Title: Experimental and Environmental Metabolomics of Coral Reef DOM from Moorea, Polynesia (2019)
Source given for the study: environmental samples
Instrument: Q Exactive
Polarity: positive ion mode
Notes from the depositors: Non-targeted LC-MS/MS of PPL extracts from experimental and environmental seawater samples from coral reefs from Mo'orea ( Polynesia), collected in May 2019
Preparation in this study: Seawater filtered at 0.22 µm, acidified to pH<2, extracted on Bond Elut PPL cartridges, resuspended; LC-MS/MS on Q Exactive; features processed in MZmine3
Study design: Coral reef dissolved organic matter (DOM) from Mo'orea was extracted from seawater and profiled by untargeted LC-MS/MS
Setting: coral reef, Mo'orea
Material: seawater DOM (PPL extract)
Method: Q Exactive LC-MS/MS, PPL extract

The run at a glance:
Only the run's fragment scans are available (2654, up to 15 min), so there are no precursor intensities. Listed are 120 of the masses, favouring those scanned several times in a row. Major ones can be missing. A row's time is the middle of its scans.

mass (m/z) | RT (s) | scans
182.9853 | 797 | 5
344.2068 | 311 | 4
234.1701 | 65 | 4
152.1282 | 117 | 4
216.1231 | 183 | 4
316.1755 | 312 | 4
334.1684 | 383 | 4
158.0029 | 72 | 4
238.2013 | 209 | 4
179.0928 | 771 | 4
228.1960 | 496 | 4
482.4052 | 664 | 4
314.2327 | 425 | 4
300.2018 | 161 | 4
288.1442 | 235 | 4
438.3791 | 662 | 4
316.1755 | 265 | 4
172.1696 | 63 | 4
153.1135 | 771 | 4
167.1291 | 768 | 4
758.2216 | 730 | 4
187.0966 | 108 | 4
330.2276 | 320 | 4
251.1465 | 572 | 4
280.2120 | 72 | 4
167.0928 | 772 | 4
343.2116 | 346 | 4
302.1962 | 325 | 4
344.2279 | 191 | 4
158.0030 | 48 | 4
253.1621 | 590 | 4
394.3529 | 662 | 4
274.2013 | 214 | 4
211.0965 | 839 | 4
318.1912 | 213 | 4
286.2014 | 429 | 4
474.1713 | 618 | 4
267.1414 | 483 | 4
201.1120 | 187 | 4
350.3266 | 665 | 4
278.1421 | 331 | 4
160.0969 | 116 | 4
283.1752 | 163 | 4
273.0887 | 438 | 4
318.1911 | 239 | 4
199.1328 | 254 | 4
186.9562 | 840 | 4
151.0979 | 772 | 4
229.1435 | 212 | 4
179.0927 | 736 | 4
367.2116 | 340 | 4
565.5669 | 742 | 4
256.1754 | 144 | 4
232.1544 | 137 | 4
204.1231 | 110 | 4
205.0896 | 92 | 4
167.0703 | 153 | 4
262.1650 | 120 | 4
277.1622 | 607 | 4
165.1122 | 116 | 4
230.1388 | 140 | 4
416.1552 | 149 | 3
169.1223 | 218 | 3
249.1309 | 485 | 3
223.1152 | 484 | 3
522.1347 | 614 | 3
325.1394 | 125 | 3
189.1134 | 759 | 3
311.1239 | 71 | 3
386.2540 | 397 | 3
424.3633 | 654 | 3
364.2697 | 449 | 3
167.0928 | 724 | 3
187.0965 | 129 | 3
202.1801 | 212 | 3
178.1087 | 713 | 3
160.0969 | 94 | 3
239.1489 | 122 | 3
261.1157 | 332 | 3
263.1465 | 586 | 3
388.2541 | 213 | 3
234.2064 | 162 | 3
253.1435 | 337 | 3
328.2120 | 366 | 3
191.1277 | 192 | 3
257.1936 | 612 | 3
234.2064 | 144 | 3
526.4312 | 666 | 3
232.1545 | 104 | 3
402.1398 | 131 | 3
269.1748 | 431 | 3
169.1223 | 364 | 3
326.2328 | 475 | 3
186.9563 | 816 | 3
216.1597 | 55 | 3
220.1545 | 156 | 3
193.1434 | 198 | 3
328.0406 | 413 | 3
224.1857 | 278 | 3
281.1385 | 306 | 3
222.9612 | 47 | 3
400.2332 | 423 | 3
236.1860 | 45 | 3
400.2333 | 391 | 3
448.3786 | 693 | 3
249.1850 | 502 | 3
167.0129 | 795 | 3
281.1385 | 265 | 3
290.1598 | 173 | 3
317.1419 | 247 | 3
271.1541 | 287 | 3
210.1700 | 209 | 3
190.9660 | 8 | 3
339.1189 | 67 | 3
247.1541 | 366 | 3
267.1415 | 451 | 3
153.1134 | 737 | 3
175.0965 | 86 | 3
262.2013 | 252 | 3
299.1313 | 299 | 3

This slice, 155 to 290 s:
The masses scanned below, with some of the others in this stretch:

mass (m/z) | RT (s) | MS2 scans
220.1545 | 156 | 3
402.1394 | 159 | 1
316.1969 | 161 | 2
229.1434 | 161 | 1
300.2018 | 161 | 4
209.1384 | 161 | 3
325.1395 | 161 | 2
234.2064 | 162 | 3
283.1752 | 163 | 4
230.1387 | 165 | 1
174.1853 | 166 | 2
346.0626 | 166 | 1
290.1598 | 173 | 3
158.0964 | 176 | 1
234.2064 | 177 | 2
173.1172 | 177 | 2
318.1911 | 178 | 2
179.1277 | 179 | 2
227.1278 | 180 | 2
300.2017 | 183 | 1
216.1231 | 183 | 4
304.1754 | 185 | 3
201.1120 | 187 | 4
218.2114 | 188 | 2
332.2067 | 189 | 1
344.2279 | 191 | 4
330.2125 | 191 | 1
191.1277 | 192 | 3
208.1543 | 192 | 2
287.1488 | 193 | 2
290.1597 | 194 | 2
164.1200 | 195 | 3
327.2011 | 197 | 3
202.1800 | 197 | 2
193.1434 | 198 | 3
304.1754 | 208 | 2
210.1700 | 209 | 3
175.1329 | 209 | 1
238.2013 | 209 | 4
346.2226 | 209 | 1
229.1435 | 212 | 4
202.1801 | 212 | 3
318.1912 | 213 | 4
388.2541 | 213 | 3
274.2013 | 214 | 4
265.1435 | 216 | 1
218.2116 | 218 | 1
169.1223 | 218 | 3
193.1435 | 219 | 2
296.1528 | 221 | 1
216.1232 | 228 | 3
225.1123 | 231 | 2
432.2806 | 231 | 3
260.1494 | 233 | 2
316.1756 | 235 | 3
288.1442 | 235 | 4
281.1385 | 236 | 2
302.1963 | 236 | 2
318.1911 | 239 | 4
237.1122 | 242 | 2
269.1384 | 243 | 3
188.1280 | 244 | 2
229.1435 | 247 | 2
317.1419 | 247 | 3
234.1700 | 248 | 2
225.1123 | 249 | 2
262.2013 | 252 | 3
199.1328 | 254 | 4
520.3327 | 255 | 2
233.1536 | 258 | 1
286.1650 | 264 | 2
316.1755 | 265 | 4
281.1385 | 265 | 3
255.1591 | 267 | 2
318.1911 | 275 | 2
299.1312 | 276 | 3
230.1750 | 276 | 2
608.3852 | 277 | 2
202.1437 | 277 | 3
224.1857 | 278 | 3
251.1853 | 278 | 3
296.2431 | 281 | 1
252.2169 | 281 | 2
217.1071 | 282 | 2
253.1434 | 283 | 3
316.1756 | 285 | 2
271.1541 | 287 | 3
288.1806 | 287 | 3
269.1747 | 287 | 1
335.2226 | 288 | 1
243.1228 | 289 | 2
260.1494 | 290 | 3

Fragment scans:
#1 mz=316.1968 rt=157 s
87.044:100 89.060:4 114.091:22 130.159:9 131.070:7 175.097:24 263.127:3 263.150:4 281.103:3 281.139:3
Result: Best ion formula, uncertain: C12H30NO8+.
Peak assignments:
  263.150 = C12H23O6+ loss of 2 H2O + NH3
  131.070 = C6H11O3+
  87.044 = C4H7O2+

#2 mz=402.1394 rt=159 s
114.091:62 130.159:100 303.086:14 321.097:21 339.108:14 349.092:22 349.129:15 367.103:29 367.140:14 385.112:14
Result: Ion formula C17H24NO10+; adduct and structure open.
Peak assignments:
  385.112 = C17H21O10+ loss of NH3
  367.103 = C17H19O9+ loss of H2O + NH3
  349.092 = C17H17O8+ loss of 2 H2O + NH3
  339.108 = C16H19O8+ loss of CH5NO2
  321.097 = C16H17O7+
  303.086 = C16H15O6+

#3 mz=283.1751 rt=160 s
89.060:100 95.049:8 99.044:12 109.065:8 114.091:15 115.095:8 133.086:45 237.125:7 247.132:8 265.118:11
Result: Tentatively Hexaethylene glycol, OCCOCCOCCOCCOCCOCCO or a related isomer (C12H26O7, [M+H]+).
Peak assignments:
  109.065 = C7H9O+
  99.044 = C5H7O2+
  95.049 = C6H7O+
  89.060 = C4H9O2+
Ranked candidates for C12H26O7 [M+H]+:
  Hexaethylene glycol, OCCOCCOCCOCCOCCOCCO (0.17)
  not listed (0.83)

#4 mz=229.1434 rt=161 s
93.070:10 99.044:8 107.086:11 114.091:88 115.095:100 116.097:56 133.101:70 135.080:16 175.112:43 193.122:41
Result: Ion C12H21O4+, likely [M+H]+ of C12H20O4; structure open. Some main peaks are unassigned, so the spectrum may be mixed.

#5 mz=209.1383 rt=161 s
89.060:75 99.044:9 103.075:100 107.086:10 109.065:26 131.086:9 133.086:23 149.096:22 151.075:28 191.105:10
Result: Tentatively COCCOCCOCCOCCO or a related isomer (C9H20O5, [M+H]+).
Peak assignments:
  109.065 = C7H9O+
  107.086 = C8H11+
  103.075 = C5H11O2+
  99.044 = C5H7O2+
  89.060 = C4H9O2+
Ranked candidates for C9H20O5 [M+H]+:
  COCCOCCOCCOCCO (0.42)
  not listed (0.58)

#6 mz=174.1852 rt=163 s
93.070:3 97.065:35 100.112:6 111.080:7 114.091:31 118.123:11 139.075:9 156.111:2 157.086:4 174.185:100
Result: Ion formula C10H24NO+; adduct and structure open.

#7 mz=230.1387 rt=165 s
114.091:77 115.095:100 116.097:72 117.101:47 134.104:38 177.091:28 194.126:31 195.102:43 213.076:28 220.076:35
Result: Best ion formula, uncertain: C11H20NO4+.

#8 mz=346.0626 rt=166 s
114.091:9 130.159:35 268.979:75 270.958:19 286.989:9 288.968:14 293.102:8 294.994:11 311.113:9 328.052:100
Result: Reads as metal adduct ion.

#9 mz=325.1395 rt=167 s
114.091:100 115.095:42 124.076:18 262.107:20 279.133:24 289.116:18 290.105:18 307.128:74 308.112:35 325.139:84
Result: Ion C15H21N2O6+, likely [M+H]+ of C15H20N2O6; structure open.
Peak assignments:
  325.139 = precursor
  308.112 = C15H18NO6+ loss of NH3
  307.128 = C15H19N2O5+ loss of H2O
  262.107 = C14H16NO4+ loss of CH5NO2
  124.076 = C7H10NO+
  114.091 = C6H12NO+

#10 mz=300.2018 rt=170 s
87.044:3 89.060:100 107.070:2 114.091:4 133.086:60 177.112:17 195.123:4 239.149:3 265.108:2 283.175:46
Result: Elutes with scan 3, and together they fit one molecule, C12H26O7, as [M+H]+ there and [M+NH4]+ here. C12H26O7, seen as [M+NH4]+; assigned to Hexaethylene glycol, OCCOCCOCCOCCOCCOCCO. Class: Organooxygen compounds.
Peak assignments:
  283.175 = C12H27O7+ loss of NH3
  89.060 = C4H9O2+ (*CCOCCO)
Ranked candidates for C12H26O7 [M+NH4]+:
  Hexaethylene glycol, OCCOCCOCCOCCOCCOCCO (0.95)
  not listed (0.05)

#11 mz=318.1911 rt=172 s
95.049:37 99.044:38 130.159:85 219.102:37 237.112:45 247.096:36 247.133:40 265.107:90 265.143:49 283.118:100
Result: Best ion formula, uncertain: C15H28NO6+.
Peak assignments:
  265.143 = C15H21O4+ loss of 2 H2O + NH3
  247.133 = C15H19O3+
  237.112 = C13H17O4+
  219.102 = C13H15O3+
  99.044 = C5H7O2+
  95.049 = C6H7O+

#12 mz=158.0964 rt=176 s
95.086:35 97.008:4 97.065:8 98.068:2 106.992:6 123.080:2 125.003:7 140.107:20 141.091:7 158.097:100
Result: Best ion formula, uncertain: C11H12N+. The call may need more than this one scan.

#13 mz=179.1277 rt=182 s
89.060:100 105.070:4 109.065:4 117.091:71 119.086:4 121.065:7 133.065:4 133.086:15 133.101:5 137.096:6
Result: Tentatively 2-[2-(2-Ethoxyethoxy)ethoxy]ethanol, CCOCCOCCOCCO or a related isomer (C8H18O4, [M+H]+).
Peak assignments:
  117.091 = C6H13O2+ loss of C2H6O2
  89.060 = C4H9O2+ loss of C4H10O2
Ranked candidates for C8H18O4 [M+H]+:
  2-[2-(2-Ethoxyethoxy)ethoxy]ethanol, CCOCCOCCOCCO (0.28)
  not listed (0.72)

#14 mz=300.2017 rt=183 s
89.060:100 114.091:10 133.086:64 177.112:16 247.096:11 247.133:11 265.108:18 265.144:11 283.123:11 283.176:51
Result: Likely Hexaethylene glycol, OCCOCCOCCOCCOCCOCCO (C12H26O7, [M+NH4]+). Class: Organooxygen compounds.
Peak assignments:
  283.176 = C12H27O7+ loss of NH3
  89.060 = C4H9O2+ (*CCOCCO)
Ranked candidates for C12H26O7 [M+NH4]+:
  Hexaethylene glycol, OCCOCCOCCOCCOCCOCCO (0.89)
  not listed (0.11)

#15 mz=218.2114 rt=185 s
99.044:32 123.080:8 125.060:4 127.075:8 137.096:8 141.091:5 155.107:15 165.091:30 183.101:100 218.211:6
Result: Best ion formula, uncertain: C12H28NO2+. A better scan would help confirm this. Some main peaks are unassigned, so the spectrum may be mixed.

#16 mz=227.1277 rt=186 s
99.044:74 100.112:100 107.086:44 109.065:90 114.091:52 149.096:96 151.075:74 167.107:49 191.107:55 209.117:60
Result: Ion formula C12H19O4+; adduct and structure open.
Peak assignments:
  209.117 = C12H17O3+ loss of H2O
  191.107 = C12H15O2+ loss of 2 H2O
  167.107 = C10H15O2+ loss of C2H4O2
  151.075 = C9H11O2+ loss of C3H8O2
  149.096 = C10H13O+ loss of C2H6O3
  109.065 = C7H9O+
  107.086 = C8H11+
  99.044 = C5H7O2+

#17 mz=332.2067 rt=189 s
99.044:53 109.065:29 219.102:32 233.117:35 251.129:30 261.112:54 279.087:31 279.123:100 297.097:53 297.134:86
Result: Reads as calcium adduct ion (CaC11H33N4O3Na+).

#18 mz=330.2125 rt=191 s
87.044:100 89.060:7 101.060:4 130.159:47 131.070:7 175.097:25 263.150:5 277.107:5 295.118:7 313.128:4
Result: Best ion formula, uncertain: C13H32NO8+. A better scan would help confirm this.
Peak assignments:
  263.150 = C12H23O6+
  175.097 = C8H15O4+
  131.070 = C6H11O3+
  101.060 = C5H9O2+
  89.060 = C4H9O2+
  87.044 = C4H7O2+

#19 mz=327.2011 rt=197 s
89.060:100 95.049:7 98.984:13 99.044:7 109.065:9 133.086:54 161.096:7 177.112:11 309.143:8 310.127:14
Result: Tentatively heptaethylene glycol, OCCOCCOCCOCCOCCOCCOCCO or a related isomer (C14H30O8, [M+H]+).
Peak assignments:
  177.112 = C8H17O4+
  161.096 = C11H13O+
  109.065 = C7H9O+
  99.044 = C5H7O2+
  95.049 = C6H7O+
  89.060 = C4H9O2+
Ranked candidates for C14H30O8 [M+H]+:
  heptaethylene glycol, OCCOCCOCCOCCOCCOCCOCCO (0.13)
  not listed (0.87)

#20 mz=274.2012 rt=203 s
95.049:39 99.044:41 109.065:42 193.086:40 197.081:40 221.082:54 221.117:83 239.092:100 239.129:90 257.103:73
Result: Ion formula C14H28NO4+; adduct and structure open. Some main peaks are unassigned, so the spectrum may be mixed.

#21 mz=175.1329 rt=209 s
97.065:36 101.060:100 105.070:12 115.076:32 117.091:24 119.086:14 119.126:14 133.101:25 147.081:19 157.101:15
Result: Ion C9H19O3+, likely [M+H]+ of C9H18O3; structure open.
Peak assignments:
  117.091 = C6H13O2+ loss of C3H6O
  115.076 = C6H11O2+ loss of C3H8O
  105.070 = C8H9+
  101.060 = C5H9O2+ loss of C4H10O
  97.065 = C6H9O+

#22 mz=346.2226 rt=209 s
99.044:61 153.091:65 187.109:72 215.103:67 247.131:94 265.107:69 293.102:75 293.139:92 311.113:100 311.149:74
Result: Best ion formula, uncertain: C17H32NO6+.

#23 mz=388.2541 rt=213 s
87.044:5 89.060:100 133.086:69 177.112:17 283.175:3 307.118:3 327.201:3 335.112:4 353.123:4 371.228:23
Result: Likely Octaethylene glycol, OCCOCCOCCOCCOCCOCCOCCOCCO (C16H34O9, [M+NH4]+).
Peak assignments:
  371.228 = C16H35O9+ loss of NH3
  177.112 = C8H17O4+ (*CCOCCOCCOCCO)
  89.060 = C4H9O2+ (*CCOCCO)
  87.044 = C4H7O2+
Ranked candidates for C16H34O9 [M+NH4]+:
  Octaethylene glycol, OCCOCCOCCOCCOCCOCCOCCOCCO (0.90)
  not listed (0.10)

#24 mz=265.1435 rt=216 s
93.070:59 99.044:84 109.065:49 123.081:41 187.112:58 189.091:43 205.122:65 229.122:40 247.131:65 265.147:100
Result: Losses from the precursor: 2 H2O to 229.122, C2H4O2 to 205.122. By mass alone: 109.065 C7H9O+, 99.044 C5H7O2+, 93.070 C7H9+.

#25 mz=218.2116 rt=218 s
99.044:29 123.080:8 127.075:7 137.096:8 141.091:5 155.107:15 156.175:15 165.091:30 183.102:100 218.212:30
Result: Best ion formula, uncertain: C12H28NO2+. A better scan would help confirm this. Some main peaks are unassigned, so the spectrum may be mixed.

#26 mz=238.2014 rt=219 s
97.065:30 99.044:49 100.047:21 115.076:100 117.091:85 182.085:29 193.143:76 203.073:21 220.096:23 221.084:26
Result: Ion C11H28NO4+, likely [M+NH4]+ of C11H24O4; structure open. A better scan would help confirm this.
Peak assignments:
  193.143 = C9H21O4+ loss of C2H7N
  117.091 = C6H13O2+
  115.076 = C6H11O2+
  99.044 = C5H7O2+
  97.065 = C6H9O+

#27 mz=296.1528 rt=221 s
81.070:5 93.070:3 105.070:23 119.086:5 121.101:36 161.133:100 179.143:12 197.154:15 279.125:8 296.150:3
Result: Best ion formula, uncertain: C12H26NO5S+.
Peak assignments:
  296.150 = precursor
  197.154 = C12H21O2+
  161.133 = C12H17+
  119.086 = C9H11+
  105.070 = C8H9+
  81.070 = C6H9+

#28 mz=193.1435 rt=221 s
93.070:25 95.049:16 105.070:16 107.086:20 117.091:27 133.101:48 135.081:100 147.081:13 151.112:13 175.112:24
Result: Ion C9H21O4+, likely [M+H]+ of C9H20O4; structure open. Some main peaks are unassigned, so the spectrum may be mixed.

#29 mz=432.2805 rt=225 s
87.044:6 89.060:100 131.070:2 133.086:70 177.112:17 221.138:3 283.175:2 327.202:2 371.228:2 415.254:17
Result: Likely Nonaethylene glycol, OCCOCCOCCOCCOCCOCCOCCOCCOCCO (C18H38O10, [M+NH4]+). Class: Organooxygen compounds.
Peak assignments:
  415.254 = C18H39O10+ loss of NH3
  177.112 = C8H17O4+ (*CCOCCOCCOCCO)
  89.060 = C4H9O2+ (*CCOCCO)
  87.044 = C4H7O2+
Ranked candidates for C18H38O10 [M+NH4]+:
  Nonaethylene glycol, OCCOCCOCCOCCOCCOCCOCCOCCOCCO (0.88)
  not listed (0.12)

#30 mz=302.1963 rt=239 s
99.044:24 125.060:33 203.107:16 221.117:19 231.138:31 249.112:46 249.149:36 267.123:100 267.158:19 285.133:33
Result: Ion C15H28NO5+, likely [M+NH4]+ of C15H24O5; structure open.
Peak assignments:
  267.158 = C15H23O4+ loss of H2O + NH3
  249.149 = C15H21O3+ loss of 2 H2O + NH3
  231.138 = C15H19O2+
  221.117 = C13H17O3+
  203.107 = C13H15O2+
  125.060 = C7H9O2+
  99.044 = C5H7O2+

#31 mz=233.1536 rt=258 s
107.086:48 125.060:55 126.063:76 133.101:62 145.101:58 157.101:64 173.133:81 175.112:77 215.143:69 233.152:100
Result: Losses from the precursor: H2O to 215.143, C2H4O2 to 173.133. By mass alone: 173.133 C13H17+, 157.101 C12H13+, 145.101 C11H13+, 125.060 C7H9O2+, 107.086 C8H11+.

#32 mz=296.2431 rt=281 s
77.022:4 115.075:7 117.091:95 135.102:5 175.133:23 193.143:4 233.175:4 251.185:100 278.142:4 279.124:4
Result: Tentatively CCOCC(C)OCC(C)OCC(C)OCC(C)O (C14H30O5, [M+NH4]+).
Peak assignments:
  251.185 = C12H27O5+ loss of C2H7N
  193.143 = C9H21O4+
  135.102 = C6H15O3+
  117.091 = C6H13O2+
  115.075 = C6H11O2+
Ranked candidates for C14H30O5 [M+NH4]+:
  CCOCC(C)OCC(C)OCC(C)OCC(C)O (0.61)
  2-[2-[2-(2-ethoxypropoxy)propoxy]propoxy]propan-1-ol, CCOC(C)COC(C)COC(C)COC(C)CO (0.06)
  not listed (0.33)

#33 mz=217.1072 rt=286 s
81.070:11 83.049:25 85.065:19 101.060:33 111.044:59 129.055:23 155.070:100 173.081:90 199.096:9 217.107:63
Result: Ion formula C10H17O5+; adduct and structure open.
Peak assignments:
  217.107 = precursor
  199.096 = C10H15O4+ loss of H2O
  173.081 = C8H13O4+ loss of C2H4O
  155.070 = C8H11O3+ loss of C2H6O2
  129.055 = C6H9O3+ loss of C4H8O2
  111.044 = C6H7O2+
  101.060 = C5H9O2+
  85.065 = C5H9O+
  83.049 = C5H7O+
  81.070 = C6H9+

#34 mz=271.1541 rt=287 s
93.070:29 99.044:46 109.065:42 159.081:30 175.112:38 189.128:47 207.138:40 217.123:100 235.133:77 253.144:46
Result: Ion formula C14H23O5+; adduct and structure open.
Peak assignments:
  253.144 = C14H21O4+ loss of H2O
  235.133 = C14H19O3+ loss of 2 H2O
  217.123 = C14H17O2+ loss of 3 H2O
  207.138 = C13H19O2+ loss of CH2O2 + H2O
  189.128 = C13H17O+
  175.112 = C12H15O+
  159.081 = C11H11O+
  109.065 = C7H9O+
  99.044 = C5H7O2+
  93.070 = C7H9+

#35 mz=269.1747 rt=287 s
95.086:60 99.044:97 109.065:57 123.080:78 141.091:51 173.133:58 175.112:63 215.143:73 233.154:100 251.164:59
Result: Ion C15H25O4+, likely [M+H]+ of C15H24O4; structure open.
Peak assignments:
  251.164 = C15H23O3+ loss of H2O
  233.154 = C15H21O2+ loss of 2 H2O
  215.143 = C15H19O+ loss of 3 H2O
  175.112 = C12H15O+
  173.133 = C13H17+
  141.091 = C8H13O2+
  109.065 = C7H9O+
  99.044 = C5H7O2+
  95.086 = C7H11+

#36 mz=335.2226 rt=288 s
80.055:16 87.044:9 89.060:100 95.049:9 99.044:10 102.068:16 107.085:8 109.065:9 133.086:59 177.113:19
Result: Ion C20H31O4+, likely [M+H]+ of C20H30O4; structure open.
Peak assignments:
  109.065 = C7H9O+
  107.085 = C8H11+
  99.044 = C5H7O2+
  95.049 = C6H7O+
  87.044 = C4H7O2+

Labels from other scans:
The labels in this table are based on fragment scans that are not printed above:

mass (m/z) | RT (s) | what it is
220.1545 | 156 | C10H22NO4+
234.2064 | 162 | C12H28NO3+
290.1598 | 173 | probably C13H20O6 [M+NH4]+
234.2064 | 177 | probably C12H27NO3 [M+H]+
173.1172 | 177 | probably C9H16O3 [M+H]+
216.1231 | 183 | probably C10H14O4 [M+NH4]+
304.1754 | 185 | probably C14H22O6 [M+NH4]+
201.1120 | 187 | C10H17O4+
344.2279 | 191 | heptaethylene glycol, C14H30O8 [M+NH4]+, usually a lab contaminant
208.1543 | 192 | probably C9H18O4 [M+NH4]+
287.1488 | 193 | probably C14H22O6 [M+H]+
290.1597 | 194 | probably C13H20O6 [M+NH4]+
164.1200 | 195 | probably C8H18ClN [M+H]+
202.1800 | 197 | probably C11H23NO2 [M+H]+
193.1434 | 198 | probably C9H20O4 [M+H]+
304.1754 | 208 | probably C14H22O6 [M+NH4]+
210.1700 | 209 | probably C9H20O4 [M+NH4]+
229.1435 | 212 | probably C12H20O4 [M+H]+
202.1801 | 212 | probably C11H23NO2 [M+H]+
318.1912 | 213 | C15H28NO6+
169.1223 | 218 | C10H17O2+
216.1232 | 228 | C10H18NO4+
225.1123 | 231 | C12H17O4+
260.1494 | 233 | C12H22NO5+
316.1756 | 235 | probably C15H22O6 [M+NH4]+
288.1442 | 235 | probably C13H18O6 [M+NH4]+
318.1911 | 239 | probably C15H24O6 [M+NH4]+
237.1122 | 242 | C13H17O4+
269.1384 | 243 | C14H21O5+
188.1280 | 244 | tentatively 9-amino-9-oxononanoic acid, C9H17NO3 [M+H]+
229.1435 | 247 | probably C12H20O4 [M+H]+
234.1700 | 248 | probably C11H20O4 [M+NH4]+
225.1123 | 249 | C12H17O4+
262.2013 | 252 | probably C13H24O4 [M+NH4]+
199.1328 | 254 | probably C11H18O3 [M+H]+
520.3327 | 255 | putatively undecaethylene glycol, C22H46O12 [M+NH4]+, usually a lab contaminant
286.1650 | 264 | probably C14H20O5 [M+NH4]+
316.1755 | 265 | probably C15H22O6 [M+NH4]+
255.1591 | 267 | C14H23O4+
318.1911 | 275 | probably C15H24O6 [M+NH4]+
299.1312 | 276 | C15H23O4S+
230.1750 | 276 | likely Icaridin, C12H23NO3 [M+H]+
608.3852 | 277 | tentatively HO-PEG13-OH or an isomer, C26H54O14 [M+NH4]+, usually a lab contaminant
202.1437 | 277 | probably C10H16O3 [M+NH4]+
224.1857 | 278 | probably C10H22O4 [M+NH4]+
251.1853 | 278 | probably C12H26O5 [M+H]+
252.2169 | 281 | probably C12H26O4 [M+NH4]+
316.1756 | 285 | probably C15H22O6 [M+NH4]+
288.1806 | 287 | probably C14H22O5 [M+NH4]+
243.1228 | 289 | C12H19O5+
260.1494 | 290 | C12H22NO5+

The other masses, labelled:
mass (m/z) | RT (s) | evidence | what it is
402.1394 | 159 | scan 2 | C17H24NO10+
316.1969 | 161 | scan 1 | tentatively C12H30NO8+
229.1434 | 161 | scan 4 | probably C12H20O4 [M+H]+ (the spectrum may be mixed)
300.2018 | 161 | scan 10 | Hexaethylene glycol, C12H26O7 [M+NH4]+, usually a lab contaminant
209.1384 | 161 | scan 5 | tentatively COCCOCCOCCOCCO or an isomer, C9H20O5 [M+H]+, usually a lab contaminant
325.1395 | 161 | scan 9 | probably C15H20N2O6 [M+H]+
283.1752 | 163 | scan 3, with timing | probably [M+H]+ of the molecule that gives 300.2018 (Hexaethylene glycol), usually a lab contaminant
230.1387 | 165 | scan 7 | tentatively C11H20NO4+
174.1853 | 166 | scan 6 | probably C10H24NO+
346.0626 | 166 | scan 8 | probably a metal adduct ion
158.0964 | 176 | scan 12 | tentatively C11H12N+
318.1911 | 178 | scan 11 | tentatively C15H28NO6+
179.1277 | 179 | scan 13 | tentatively 2-[2-(2-Ethoxyethoxy)ethoxy]ethanol or an isomer, C8H18O4 [M+H]+, usually a lab contaminant
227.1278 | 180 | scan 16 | C12H19O4+
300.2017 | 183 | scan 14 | likely Hexaethylene glycol, C12H26O7 [M+NH4]+, usually a lab contaminant
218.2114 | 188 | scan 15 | tentatively C12H28NO2+ (the spectrum may be mixed)
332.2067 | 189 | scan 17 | probably a calcium adduct ion
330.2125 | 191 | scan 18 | tentatively C13H32NO8+
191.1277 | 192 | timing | probably [M+H]+ of the molecule that gives 208.1543 (C9H18O4)
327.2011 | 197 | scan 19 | tentatively heptaethylene glycol or an isomer, C14H30O8 [M+H]+, usually a lab contaminant
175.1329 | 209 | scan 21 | probably C9H18O3 [M+H]+
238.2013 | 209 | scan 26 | probably C11H24O4 [M+NH4]+
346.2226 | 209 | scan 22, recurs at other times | tentatively C17H32NO6+ (perhaps background, or a peak's tail)
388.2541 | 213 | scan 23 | likely Octaethylene glycol, C16H34O9 [M+NH4]+, usually a lab contaminant
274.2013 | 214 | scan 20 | probably C14H28NO4+ (the spectrum may be mixed)
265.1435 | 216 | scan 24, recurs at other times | unassigned (perhaps background, or a peak's tail)
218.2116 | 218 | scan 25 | tentatively C12H28NO2+ (the spectrum may be mixed)
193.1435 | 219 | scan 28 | probably C9H20O4 [M+H]+ (the spectrum may be mixed)
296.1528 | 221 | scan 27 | tentatively C12H26NO5S+
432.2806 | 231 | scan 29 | likely Nonaethylene glycol, C18H38O10 [M+NH4]+, usually a lab contaminant
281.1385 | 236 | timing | probably [M+H-H2O]+ of the molecule that gives 316.1756 (C15H22O6)
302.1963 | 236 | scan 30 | probably C15H24O5 [M+NH4]+
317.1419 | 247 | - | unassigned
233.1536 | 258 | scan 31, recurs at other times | unassigned (perhaps background, or a peak's tail)
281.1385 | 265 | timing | probably [M+H-H2O]+ of the molecule that gives 316.1755 (C15H22O6)
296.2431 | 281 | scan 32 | tentatively CCOCC(C)OCC(C)OCC(C)OCC(C)O, C14H30O5 [M+NH4]+, usually a lab contaminant
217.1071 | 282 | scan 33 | C10H17O5+
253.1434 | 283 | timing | probably [M+H-H2O]+ of the molecule that gives 288.1806 (C14H22O5)
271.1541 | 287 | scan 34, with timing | probably [M+H]+ of the molecule that gives 288.1806 (C14H22O5)
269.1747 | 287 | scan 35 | probably C15H24O4 [M+H]+
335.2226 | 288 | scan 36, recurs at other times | probably C20H30O4 [M+H]+ (perhaps background, or a peak's tail)

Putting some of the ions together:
- At 161 s, 2 masses probably come from one molecule, Hexaethylene glycol (C12H26O7), usually a lab contaminant: 300.2018 [M+NH4]+ and 283.1752 [M+H]+.
- At 192 s, 2 masses probably come from one molecule, C9H18O4: 208.1543 [M+NH4]+ and 191.1277 [M+H]+.
- At 235 s, 2 masses probably come from one molecule, C15H22O6: 316.1756 [M+NH4]+ and 281.1385 [M+H-H2O]+.
- At 265 s, 2 masses probably come from one molecule, C15H22O6: 316.1755 [M+NH4]+ and 281.1385 [M+H-H2O]+.
- At 287 s, 3 masses probably come from one molecule, C14H22O5: 288.1806 [M+NH4]+, 271.1541 [M+H]+ and 253.1434 [M+H-H2O]+.